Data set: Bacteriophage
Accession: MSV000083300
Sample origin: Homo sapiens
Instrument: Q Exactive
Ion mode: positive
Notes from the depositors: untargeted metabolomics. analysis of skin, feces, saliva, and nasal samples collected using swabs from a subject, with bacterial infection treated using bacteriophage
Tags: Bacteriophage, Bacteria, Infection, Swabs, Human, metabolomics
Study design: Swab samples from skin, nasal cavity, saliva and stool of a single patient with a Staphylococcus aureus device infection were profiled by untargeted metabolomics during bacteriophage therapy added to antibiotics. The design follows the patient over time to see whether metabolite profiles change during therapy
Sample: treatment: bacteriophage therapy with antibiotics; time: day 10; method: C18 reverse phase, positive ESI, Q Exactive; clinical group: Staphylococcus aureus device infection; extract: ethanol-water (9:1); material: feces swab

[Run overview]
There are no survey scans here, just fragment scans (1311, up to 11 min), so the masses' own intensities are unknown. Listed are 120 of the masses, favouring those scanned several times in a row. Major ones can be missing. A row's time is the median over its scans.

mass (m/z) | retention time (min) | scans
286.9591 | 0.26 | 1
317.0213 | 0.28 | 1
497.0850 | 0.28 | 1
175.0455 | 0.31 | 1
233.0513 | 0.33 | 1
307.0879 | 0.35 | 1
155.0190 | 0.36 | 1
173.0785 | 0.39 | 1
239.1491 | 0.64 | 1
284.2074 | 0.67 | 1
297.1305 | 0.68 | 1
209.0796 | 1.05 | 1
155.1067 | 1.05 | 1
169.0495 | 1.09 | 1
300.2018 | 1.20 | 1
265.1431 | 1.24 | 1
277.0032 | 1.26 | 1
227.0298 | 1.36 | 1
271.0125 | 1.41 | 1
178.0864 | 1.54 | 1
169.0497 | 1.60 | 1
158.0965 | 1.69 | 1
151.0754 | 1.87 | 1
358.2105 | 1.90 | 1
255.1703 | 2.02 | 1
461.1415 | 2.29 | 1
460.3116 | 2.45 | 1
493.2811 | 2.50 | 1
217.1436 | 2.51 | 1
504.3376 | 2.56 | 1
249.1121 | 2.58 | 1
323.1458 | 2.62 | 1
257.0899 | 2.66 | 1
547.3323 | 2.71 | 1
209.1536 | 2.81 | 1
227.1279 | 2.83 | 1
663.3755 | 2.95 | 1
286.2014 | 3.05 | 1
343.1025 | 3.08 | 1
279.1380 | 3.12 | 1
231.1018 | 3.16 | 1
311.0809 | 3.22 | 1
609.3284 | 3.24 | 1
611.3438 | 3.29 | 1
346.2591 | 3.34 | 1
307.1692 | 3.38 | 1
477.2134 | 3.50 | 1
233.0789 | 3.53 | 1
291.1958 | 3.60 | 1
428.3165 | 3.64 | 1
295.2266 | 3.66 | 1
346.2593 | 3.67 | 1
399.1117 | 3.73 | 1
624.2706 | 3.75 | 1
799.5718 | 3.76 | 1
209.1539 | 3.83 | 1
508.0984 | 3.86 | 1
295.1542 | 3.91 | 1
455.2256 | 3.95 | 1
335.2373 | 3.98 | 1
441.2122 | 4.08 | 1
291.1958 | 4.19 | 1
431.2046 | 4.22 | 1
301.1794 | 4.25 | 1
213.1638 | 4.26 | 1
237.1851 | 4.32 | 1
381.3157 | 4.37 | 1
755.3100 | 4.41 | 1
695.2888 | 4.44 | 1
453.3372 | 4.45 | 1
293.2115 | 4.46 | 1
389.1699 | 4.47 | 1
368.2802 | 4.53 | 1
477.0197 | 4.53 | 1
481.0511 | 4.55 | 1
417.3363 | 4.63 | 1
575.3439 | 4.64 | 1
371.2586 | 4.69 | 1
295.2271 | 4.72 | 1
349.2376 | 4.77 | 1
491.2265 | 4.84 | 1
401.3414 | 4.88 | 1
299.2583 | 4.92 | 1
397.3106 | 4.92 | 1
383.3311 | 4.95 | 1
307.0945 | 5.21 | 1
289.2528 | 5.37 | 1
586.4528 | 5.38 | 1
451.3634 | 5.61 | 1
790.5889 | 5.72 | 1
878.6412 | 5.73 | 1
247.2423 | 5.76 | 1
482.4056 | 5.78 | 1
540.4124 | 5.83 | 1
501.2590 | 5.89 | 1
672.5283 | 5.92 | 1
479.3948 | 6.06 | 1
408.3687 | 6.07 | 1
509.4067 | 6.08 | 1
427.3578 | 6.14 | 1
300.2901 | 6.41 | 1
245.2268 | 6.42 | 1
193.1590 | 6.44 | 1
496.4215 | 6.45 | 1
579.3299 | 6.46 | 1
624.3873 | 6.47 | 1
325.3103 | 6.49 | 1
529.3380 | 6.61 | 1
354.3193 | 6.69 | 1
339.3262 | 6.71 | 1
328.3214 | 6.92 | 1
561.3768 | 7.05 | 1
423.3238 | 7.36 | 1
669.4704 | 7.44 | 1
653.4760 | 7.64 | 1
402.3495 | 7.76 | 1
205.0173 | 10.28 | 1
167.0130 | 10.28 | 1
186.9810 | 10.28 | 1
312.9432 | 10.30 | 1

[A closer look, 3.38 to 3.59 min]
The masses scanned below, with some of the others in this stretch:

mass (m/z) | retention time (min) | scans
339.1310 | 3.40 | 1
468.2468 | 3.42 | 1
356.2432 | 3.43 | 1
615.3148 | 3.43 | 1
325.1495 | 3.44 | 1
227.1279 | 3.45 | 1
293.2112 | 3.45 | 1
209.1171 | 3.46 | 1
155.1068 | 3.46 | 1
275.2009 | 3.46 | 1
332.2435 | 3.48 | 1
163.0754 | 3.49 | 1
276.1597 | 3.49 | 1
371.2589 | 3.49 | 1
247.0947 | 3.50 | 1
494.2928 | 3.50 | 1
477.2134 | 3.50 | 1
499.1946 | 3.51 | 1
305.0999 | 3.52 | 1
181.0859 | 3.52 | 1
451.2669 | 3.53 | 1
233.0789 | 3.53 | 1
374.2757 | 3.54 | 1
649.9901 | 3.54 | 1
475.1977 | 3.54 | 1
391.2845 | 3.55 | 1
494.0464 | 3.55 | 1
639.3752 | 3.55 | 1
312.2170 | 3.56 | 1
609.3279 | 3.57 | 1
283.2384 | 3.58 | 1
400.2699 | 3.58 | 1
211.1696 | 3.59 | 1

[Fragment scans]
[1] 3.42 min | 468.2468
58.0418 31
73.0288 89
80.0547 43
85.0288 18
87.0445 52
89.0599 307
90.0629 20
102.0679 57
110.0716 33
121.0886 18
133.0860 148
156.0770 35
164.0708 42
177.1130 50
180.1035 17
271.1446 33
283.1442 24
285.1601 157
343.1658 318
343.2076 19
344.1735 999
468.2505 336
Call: Ion formula probably C21H34N5O7+. The call may need more than this one scan.
Peaks:
73.0288 = C3H5O2+
87.0445 = C4H7O2+
89.0599 = C4H9O2+
133.0860 = C6H13O3+
164.0708 = C9H10NO2+
285.1601 = C17H21N2O2+ loss of C4H13N3O5
343.1658 = C19H23N2O4+
344.1735 = C19H24N2O4+•
468.2505 = C21H34N5O7+ precursor
Candidates for C21H33N5O7 [M+H]+, with the chance of each:
12% CC(O)C(NC(=O)C1CCCN1C(=O)CNC(=O)C1CCCN1)C(=O)N1CCCC1C(=O)O (in silico)
88% none of these

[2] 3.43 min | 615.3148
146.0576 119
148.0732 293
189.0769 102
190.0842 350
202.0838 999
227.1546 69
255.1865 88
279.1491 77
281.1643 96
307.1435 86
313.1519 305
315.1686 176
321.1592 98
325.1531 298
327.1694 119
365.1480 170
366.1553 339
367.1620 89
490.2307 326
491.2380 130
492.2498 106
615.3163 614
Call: [M+Na]+ of C33H44N4O6; best candidate, uncertain: Urobilinogen, CCC1=C(C)C(Cc2[nH]c(Cc3[nH]c(CC4NC(=O)C(C)=C4CC)c(C)c3CCC(=O)O)c(CCC(=O)O)c2C)NC1=O. Class: Tetrapyrroles and derivatives.
Peaks:
146.0576 = C7H9NNaO+
148.0732 = C7H11NNaO+
190.0842 = C9H13NNaO2+
202.0838 = C10H13NNaO2+
227.1546 = C15H19N2+
255.1865 = C17H23N2+
279.1491 = C18H19N2O+
281.1643 = C18H21N2O+
307.1435 = C19H19N2O2+
315.1686 = C16H24N2NaO3+
321.1592 = C20H21N2O2+
325.1531 = C17H22N2NaO3+
327.1694 = C17H24N2NaO3+
365.1480 = C19H22N2NaO4+
366.1553 = C19H23N2NaO4+•
367.1620 = C16H23N4O6+
490.2307 = C26H33N3NaO5+ loss of C7H11NO
492.2498 = C28H34N3O5+ loss of C5H10NNaO
615.3163 = C33H44N4NaO6+ precursor
Candidates for C33H44N4O6 [M+Na]+, with the chance of each:
63% Urobilinogen, CCC1=C(C)C(Cc2[nH]c(Cc3[nH]c(CC4NC(=O)C(C)=C4CC)c(C)c3CCC(=O)O)c(CCC(=O)O)c2C)NC1=O
4% CCC1=C(C)C(Cc2[nH]c(Cc3[nH]c(CC4NC(=O)C(CC)=C4C)c(C)c3CCC(=O)O)c(CCC(=O)O)c2C)NC1=O
33% none of these

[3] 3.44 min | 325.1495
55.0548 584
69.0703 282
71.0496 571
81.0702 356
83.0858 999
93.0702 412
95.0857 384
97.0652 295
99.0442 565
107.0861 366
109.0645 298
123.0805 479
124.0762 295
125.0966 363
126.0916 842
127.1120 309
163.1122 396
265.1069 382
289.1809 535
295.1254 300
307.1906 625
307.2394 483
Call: Small ions: 127.1120 C8H15O+, 126.0916 C7H12NO+, 125.0966 C8H13O+, 124.0762 C7H10NO+, 123.0805 C8H11O+, 107.0861 C8H11+, 99.0442 C5H7O2+, 97.0652 C6H9O+, 95.0857 C7H11+, 93.0702 C7H9+, 83.0858 C6H11+, 81.0702 C6H9+, 71.0496 C4H7O+, 69.0703 C5H9+, 55.0548 C4H7+.

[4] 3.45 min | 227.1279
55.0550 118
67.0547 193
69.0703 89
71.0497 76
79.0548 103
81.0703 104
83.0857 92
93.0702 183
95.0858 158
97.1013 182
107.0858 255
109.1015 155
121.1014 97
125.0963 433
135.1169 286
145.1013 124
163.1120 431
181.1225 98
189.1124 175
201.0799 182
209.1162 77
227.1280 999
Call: C12H19O4+; most likely C12H18O4 as [M+H]+. No structure assigned.
Peaks:
55.0550 = C4H7+ loss of C8H12O4
67.0547 = C5H7+ loss of C7H12O4
69.0703 = C5H9+ loss of C7H10O4
71.0497 = C4H7O+ loss of C8H12O3
79.0548 = C6H7+ loss of C6H12O4
81.0703 = C6H9+ loss of C6H10O4
83.0857 = C6H11+ loss of C6H8O4
93.0702 = C7H9+ loss of C5H10O4
95.0858 = C7H11+ loss of C5H8O4
97.1013 = C7H13+ loss of C5H6O4
107.0858 = C8H11+ loss of C4H8O4
109.1015 = C8H13+ loss of C4H6O4
121.1014 = C9H13+ loss of C3H6O4
125.0963 = C8H13O+ loss of C4H6O3
135.1169 = C10H15+ loss of C2H4O4
145.1013 = C11H13+
163.1120 = C11H15O+ loss of CH2O2 + H2O
181.1225 = C11H17O2+ loss of CH2O2
189.1124 = C9H17O4+ loss of C3H2
227.1280 = C12H19O4+ precursor
Candidates for C12H18O4 [M+H]+, with the chance of each:
13% C#CCOC(=O)CCCCCCCC(=O)O (in silico)
87% none of these

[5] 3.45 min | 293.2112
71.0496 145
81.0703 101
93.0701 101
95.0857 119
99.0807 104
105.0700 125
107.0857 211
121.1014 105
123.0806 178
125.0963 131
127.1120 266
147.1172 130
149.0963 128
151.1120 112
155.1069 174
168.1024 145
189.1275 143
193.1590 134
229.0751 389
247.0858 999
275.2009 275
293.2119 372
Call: Composition C18H29O3+; not identified further.
Peaks:
71.0496 = C4H7O+
81.0703 = C6H9+
93.0701 = C7H9+
95.0857 = C7H11+ loss of C11H18O3
99.0807 = C6H11O+ loss of C12H18O2
105.0700 = C8H9+ loss of C10H20O3
107.0857 = C8H11+ loss of C10H18O3
121.1014 = C9H13+ loss of C9H16O3
123.0806 = C8H11O+ loss of C10H18O2
125.0963 = C8H13O+ loss of C10H16O2
127.1120 = C8H15O+ loss of C10H14O2
147.1172 = C11H15+ loss of C7H14O3
149.0963 = C10H13O+ loss of C8H16O2
151.1120 = C10H15O+ loss of C8H14O2
155.1069 = C9H15O2+ loss of C9H14O
189.1275 = C13H17O+ loss of C5H12O2
193.1590 = C13H21O+ loss of C5H8O2
275.2009 = C18H27O2+ loss of H2O
293.2119 = C18H29O3+ precursor

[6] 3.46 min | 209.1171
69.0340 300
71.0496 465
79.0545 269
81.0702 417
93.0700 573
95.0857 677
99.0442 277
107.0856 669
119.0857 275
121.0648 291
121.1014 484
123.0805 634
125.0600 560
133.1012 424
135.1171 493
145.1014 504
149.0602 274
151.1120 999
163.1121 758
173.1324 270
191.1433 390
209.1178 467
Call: Comes out with scan 4, and together they fit one molecule, C12H18O4, as [M+H]+ there and [M+H-H2O]+ here. The ion is then C12H17O3+.
Peaks:
69.0340 = C4H5O+ loss of C8H12O2
71.0496 = C4H7O+ loss of C8H10O2
79.0545 = C6H7+ loss of C6H10O3
81.0702 = C6H9+ loss of C6H8O3
93.0700 = C7H9+ loss of C5H8O3
95.0857 = C7H11+ loss of C5H6O3
99.0442 = C5H7O2+ loss of C7H10O
107.0856 = C8H11+ loss of C4H6O3
119.0857 = C9H11+ loss of C3H6O3
121.0648 = C8H9O+ loss of C4H8O2
121.1014 = C9H13+ loss of C3H4O3
123.0805 = C8H11O+ loss of C4H6O2
125.0600 = C7H9O2+ loss of C5H8O
133.1012 = C10H13+ loss of C2H4O3
135.1171 = C10H15+ loss of C2H2O3
145.1014 = C11H13+ loss of CH2O2 + H2O
149.0602 = C9H9O2+ loss of C3H8O
151.1120 = C10H15O+ loss of C2H2O2
163.1121 = C11H15O+ loss of CH2O2
209.1178 = C12H17O3+ precursor

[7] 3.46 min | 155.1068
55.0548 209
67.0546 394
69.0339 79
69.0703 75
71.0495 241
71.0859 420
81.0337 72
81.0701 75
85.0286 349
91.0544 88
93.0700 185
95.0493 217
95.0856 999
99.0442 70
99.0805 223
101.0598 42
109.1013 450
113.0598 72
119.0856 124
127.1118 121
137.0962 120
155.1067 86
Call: Composition C9H15O2+; not identified further.
Peaks:
55.0548 = C4H7+ loss of C5H8O2
67.0546 = C5H7+ loss of C4H8O2
69.0339 = C4H5O+ loss of C5H10O
69.0703 = C5H9+ loss of C4H6O2
71.0495 = C4H7O+ loss of C5H8O
71.0859 = C5H11+ loss of C4H4O2
81.0337 = C5H5O+ loss of C4H10O
81.0701 = C6H9+ loss of C3H6O2
85.0286 = C4H5O2+ loss of C5H10
91.0544 = C7H7+
93.0700 = C7H9+ loss of C2H6O2
95.0493 = C6H7O+ loss of C3H8O
95.0856 = C7H11+ loss of C2H4O2
99.0442 = C5H7O2+ loss of C4H8
99.0805 = C6H11O+ loss of C3H4O
101.0598 = C5H9O2+ loss of C4H6
109.1013 = C8H13+ loss of CH2O2
113.0598 = C6H9O2+ loss of C3H6
119.0856 = C9H11+ loss of 2 H2O
127.1118 = C8H15O+ loss of CO
137.0962 = C9H13O+ loss of H2O
155.1067 = C9H15O2+ precursor

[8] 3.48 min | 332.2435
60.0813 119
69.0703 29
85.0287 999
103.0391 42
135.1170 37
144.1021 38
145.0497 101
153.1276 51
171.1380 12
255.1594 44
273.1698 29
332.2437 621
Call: Lipid: CAR 10:0;O (C17H33NO5, [M+H]+).
Peaks:
60.0813 = C3H10N+
85.0287 = C4H5O2+
103.0391 = C4H7O3+
145.0497 = C6H9O4+ loss of C11H25NO
153.1276 = C10H17O+ loss of C7H17NO4
255.1594 = C14H23O4+
332.2437 = C17H34NO5+ precursor

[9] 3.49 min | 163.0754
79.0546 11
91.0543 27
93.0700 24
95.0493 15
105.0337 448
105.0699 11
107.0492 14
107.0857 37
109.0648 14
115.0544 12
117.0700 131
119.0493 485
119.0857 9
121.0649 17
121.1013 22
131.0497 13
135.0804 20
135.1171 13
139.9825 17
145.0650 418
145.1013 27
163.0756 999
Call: Composition C10H11O2+; not identified further.
Peaks:
91.0543 = C7H7+ loss of C3H4O2
93.0700 = C7H9+ loss of C3H2O2
105.0337 = C7H5O+ loss of C3H6O
107.0857 = C8H11+ loss of C2O2
117.0700 = C9H9+ loss of CH2O2
119.0493 = C8H7O+ loss of C2H4O
135.0804 = C9H11O+ loss of CO
145.0650 = C10H9O+ loss of H2O
163.0756 = C10H11O2+ precursor

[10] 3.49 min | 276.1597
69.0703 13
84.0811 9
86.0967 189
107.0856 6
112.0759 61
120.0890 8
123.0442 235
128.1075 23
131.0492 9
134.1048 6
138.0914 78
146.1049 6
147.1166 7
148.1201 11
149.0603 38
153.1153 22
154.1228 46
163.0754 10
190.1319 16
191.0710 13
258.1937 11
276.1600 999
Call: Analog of Piperanine (O=C(C=CCCc1ccc2c(c1)OCO2)N1CCCCC1); mass difference -12.0000, -C. (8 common, 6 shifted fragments) Likely C16H21NO3, observed as [M+H]+. The scaffold is a hypothesis.
Peaks:
69.0703 = C5H9+
84.0811 = C5H10N+ loss of C11H12O3
86.0967 = C5H12N+ loss of C11H10O3
112.0759 = C6H10NO+ loss of C10H12O2
123.0442 = C7H7O2+ loss of C9H15NO
128.1075 = C7H14NO+ loss of C9H8O2
131.0492 = C9H7O+ loss of C7H15NO2
138.0914 = C8H12NO+ loss of C8H10O2
149.0603 = C9H9O2+ loss of C7H13NO
154.1228 = C9H16NO+ loss of C7H6O2
163.0754 = C10H11O2+ loss of C6H11NO
191.0710 = C11H11O3+ loss of C5H11N
276.1600 = C16H22NO3+ precursor

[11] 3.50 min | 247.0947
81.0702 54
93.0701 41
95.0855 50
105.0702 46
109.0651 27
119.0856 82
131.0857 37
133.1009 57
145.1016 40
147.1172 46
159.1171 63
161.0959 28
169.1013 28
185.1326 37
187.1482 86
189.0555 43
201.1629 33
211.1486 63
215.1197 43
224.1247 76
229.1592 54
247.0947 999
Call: Small ions: 169.1013 C13H13+, 161.0959 C11H13O+, 147.1172 C11H15+, 145.1016 C11H13+, 133.1009 C10H13+, 131.0857 C10H11+, 119.0856 C9H11+, 109.0651 C7H9O+, 105.0702 C8H9+, 95.0855 C7H11+, 93.0701 C7H9+, 81.0702 C6H9+.

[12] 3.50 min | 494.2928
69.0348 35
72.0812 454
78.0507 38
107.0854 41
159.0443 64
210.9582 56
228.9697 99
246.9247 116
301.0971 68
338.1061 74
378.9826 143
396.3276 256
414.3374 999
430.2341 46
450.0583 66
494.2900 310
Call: Small ions: 72.0812 C4H10N+. Tentative formulas, best first: C27H44NO5S+, score 0.09.

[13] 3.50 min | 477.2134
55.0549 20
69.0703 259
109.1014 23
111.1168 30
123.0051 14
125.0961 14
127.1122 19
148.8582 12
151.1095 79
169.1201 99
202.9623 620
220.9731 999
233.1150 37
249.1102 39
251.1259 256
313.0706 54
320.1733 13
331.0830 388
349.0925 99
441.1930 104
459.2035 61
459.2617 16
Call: C20H38NaO9S+; most likely C20H38O9S as [M+Na]+. No structure assigned.
Peaks:
69.0703 = C5H9+
151.1095 = C8H16NaO+
169.1201 = C8H18NaO2+
202.9623 = C4H4NaO6S+
220.9731 = C4H6NaO7S+
251.1259 = C12H20NaO4+
331.0830 = C12H20NaO7S+ loss of C8H18O2
349.0925 = C12H22NaO8S+ loss of C8H16O
459.2035 = C20H36NaO8S+ loss of H2O

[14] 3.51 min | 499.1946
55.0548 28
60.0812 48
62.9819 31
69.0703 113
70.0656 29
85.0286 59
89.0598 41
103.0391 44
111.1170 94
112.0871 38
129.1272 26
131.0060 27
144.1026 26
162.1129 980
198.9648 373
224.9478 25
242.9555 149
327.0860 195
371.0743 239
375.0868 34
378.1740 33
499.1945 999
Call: Appears at about the same time as scan 13, and the two masses fit one molecule, C20H38O9S, as [M+Na]+ there and [M+2Na-H]+ here. Without that clue: Small ions: 162.1129 C7H16NO3+, 111.1170 C8H15+, 85.0286 C4H5O2+, 69.0703 C5H9+.

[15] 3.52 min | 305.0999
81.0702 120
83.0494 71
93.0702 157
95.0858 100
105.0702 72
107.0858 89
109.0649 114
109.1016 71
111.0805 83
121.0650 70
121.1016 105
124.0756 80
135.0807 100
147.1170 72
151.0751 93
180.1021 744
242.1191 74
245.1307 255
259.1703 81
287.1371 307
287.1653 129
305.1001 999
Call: Ion formula probably C14H18NaO6+.

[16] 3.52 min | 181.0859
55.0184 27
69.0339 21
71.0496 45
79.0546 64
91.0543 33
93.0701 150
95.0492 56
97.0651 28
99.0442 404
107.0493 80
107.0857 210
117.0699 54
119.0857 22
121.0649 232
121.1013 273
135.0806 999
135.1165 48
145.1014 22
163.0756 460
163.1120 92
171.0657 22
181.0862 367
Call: Composition C10H13O3+; not identified further.
Peaks:
71.0496 = C4H7O+ loss of C6H6O2
79.0546 = C6H7+ loss of C4H6O3
93.0701 = C7H9+ loss of C3H4O3
95.0492 = C6H7O+ loss of C4H6O2
99.0442 = C5H7O2+ loss of C5H6O
107.0493 = C7H7O+ loss of C3H6O2
107.0857 = C8H11+ loss of C2H2O3
117.0699 = C9H9+ loss of CH2O2 + H2O
121.0649 = C8H9O+ loss of C2H4O2
135.0806 = C9H11O+ loss of CH2O2
163.0756 = C10H11O2+ loss of H2O
181.0862 = C10H13O3+ precursor

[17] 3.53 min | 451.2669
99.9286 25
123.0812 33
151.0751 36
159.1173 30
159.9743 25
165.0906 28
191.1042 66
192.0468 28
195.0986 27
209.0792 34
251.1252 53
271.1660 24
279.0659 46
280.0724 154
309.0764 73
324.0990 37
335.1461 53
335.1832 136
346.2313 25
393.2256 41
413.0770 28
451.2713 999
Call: Small ions: 159.1173 C12H15+, 123.0812 C8H11O+.

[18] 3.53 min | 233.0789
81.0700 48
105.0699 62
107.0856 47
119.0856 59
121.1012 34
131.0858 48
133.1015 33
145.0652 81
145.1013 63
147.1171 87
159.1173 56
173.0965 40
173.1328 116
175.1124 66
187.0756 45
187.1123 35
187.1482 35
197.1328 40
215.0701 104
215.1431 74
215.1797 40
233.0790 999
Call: Ion formula probably C11H14NaO4+. This scan alone may not settle the call.

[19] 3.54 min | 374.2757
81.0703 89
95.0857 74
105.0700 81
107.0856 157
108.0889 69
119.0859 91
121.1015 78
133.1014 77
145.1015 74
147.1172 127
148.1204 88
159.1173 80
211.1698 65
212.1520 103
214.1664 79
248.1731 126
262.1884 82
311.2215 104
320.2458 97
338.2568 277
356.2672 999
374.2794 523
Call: Small ions: 159.1173 C12H15+, 147.1172 C11H15+, 145.1015 C11H13+, 133.1014 C10H13+, 121.1015 C9H13+, 119.0859 C9H11+, 107.0856 C8H11+, 105.0700 C8H9+, 95.0857 C7H11+, 81.0703 C6H9+.

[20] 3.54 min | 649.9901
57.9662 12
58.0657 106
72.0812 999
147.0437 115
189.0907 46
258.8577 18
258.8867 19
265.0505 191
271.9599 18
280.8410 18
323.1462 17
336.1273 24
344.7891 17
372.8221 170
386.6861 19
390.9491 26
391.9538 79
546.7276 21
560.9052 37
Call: Small ions: 72.0812 C4H10N+, 58.0657 C3H8N+.

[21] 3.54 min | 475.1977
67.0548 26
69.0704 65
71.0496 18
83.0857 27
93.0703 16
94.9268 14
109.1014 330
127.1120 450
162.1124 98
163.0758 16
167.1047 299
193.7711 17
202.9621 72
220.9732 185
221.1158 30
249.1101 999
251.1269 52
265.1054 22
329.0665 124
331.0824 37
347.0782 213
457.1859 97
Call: Ion formula probably C20H36NaO9S+.
Peaks:
69.0704 = C5H9+
109.1014 = C8H13+
127.1120 = C8H15O+
167.1047 = C8H16NaO2+
202.9621 = C4H4NaO6S+
220.9732 = C4H6NaO7S+
249.1101 = C12H18NaO4+
329.0665 = C12H18NaO7S+ loss of C8H18O2
347.0782 = C12H20NaO8S+ loss of C8H16O
457.1859 = C20H34NaO8S+ loss of H2O

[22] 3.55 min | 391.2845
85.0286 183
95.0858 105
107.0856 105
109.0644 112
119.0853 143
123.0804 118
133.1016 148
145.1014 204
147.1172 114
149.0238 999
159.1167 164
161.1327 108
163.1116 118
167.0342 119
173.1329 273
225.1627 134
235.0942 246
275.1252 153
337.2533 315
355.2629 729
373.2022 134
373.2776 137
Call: Composition C24H39O4+; not identified further.
Peaks:
85.0286 = C4H5O2+
95.0858 = C7H11+
107.0856 = C8H11+
109.0644 = C7H9O+
119.0853 = C9H11+
123.0804 = C8H11O+
133.1016 = C10H13+
145.1014 = C11H13+
147.1172 = C11H15+
149.0238 = C8H5O3+
159.1167 = C12H15+
161.1327 = C12H17+
163.1116 = C11H15O+
167.0342 = C8H7O4+
173.1329 = C13H17+
337.2533 = C24H33O+ loss of 3 H2O
355.2629 = C24H35O2+ loss of 2 H2O

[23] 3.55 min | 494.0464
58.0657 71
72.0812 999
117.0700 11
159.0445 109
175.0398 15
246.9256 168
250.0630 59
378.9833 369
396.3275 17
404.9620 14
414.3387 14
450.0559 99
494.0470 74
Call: Small ions: 72.0812 C4H10N+, 58.0657 C3H8N+. Tentative formulas, best first: C18H18NNaO12P+, score 0.27.

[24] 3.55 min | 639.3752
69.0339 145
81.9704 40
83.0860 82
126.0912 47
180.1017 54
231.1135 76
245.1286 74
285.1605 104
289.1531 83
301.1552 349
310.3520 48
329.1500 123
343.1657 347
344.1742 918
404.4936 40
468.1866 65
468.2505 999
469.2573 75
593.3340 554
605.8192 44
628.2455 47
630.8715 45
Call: Ion formula probably C35H51N4O7+. Class: Tetrapyrroles and derivatives.
Peaks:
69.0339 = C4H5O+
83.0860 = C6H11+
126.0912 = C7H12NO+
180.1017 = C10H14NO2+
231.1135 = C13H15N2O2+
245.1286 = C14H17N2O2+
285.1605 = C17H21N2O2+
301.1552 = C17H21N2O3+
329.1500 = C18H21N2O4+
343.1657 = C19H23N2O4+
344.1742 = C19H24N2O4+•
468.2505 = C26H34N3O5+ loss of C9H17NO2
593.3340 = C33H45N4O6+ loss of C2H6O

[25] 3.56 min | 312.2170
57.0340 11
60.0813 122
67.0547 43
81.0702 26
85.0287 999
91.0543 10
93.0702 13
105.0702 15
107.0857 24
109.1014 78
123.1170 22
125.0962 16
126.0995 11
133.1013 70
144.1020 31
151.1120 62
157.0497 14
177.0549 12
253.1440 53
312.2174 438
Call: [M+H]+ of CAR 10:2, C17H29NO4 (rule-based lipid annotation).
Peaks:
60.0813 = C3H10N+
67.0547 = C5H7+
85.0287 = C4H5O2+
109.1014 = C8H13+
133.1013 = C10H13+ loss of C7H17NO4
151.1120 = C10H15O+ loss of C7H15NO3
253.1440 = C14H21O4+ loss of C3H9N
312.2174 = C17H30NO4+ precursor

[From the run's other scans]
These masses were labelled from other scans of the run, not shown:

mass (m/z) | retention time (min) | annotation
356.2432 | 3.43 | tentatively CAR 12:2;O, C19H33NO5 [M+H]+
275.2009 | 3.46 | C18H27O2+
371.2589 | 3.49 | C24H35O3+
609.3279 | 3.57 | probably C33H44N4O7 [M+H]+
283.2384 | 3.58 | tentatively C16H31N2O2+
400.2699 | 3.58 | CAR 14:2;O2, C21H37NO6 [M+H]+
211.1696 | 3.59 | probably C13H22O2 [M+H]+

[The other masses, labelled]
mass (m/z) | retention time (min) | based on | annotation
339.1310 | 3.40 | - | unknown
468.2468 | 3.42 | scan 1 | tentatively C21H34N5O7+
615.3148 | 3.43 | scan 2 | tentatively Urobilinogen, C33H44N4O6 [M+Na]+
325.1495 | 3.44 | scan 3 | unknown
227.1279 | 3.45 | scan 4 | probably C12H18O4 [M+H]+
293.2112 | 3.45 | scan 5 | C18H29O3+
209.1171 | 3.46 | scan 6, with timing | probably [M+H-H2O]+ of the molecule that gives 227.1279 (C12H18O4)
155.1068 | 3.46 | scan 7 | C9H15O2+
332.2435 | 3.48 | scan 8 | CAR 10:0;O, C17H33NO5 [M+H]+
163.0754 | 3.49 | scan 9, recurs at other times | C10H11O2+ (perhaps background, or a peak's tail)
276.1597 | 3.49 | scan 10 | probably C16H21NO3 [M+H]+
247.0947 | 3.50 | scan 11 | unknown
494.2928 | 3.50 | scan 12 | unknown
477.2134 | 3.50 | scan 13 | probably C20H38O9S [M+Na]+
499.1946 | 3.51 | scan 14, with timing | probably [M+2Na-H]+ of the molecule that gives 477.2134 (C20H38O9S)
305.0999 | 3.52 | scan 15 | tentatively C14H18NaO6+
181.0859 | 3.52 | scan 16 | C10H13O3+
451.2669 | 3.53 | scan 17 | unknown
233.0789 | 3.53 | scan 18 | tentatively C11H14NaO4+
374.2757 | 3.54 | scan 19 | unknown
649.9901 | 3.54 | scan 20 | unknown
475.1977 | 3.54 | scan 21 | tentatively C20H36NaO9S+
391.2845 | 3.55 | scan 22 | C24H39O4+
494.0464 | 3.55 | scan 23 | unknown
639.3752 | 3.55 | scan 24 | tentatively C35H51N4O7+
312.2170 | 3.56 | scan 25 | CAR 10:2, C17H29NO4 [M+H]+

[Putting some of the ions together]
- At 3.45 min, 2 masses probably come from one molecule, C12H18O4: 227.1279 [M+H]+ and 209.1171 [M+H-H2O]+.
- At 3.50 min, 2 masses probably come from one molecule, C20H38O9S: 477.2134 [M+Na]+ and 499.1946 [M+2Na-H]+.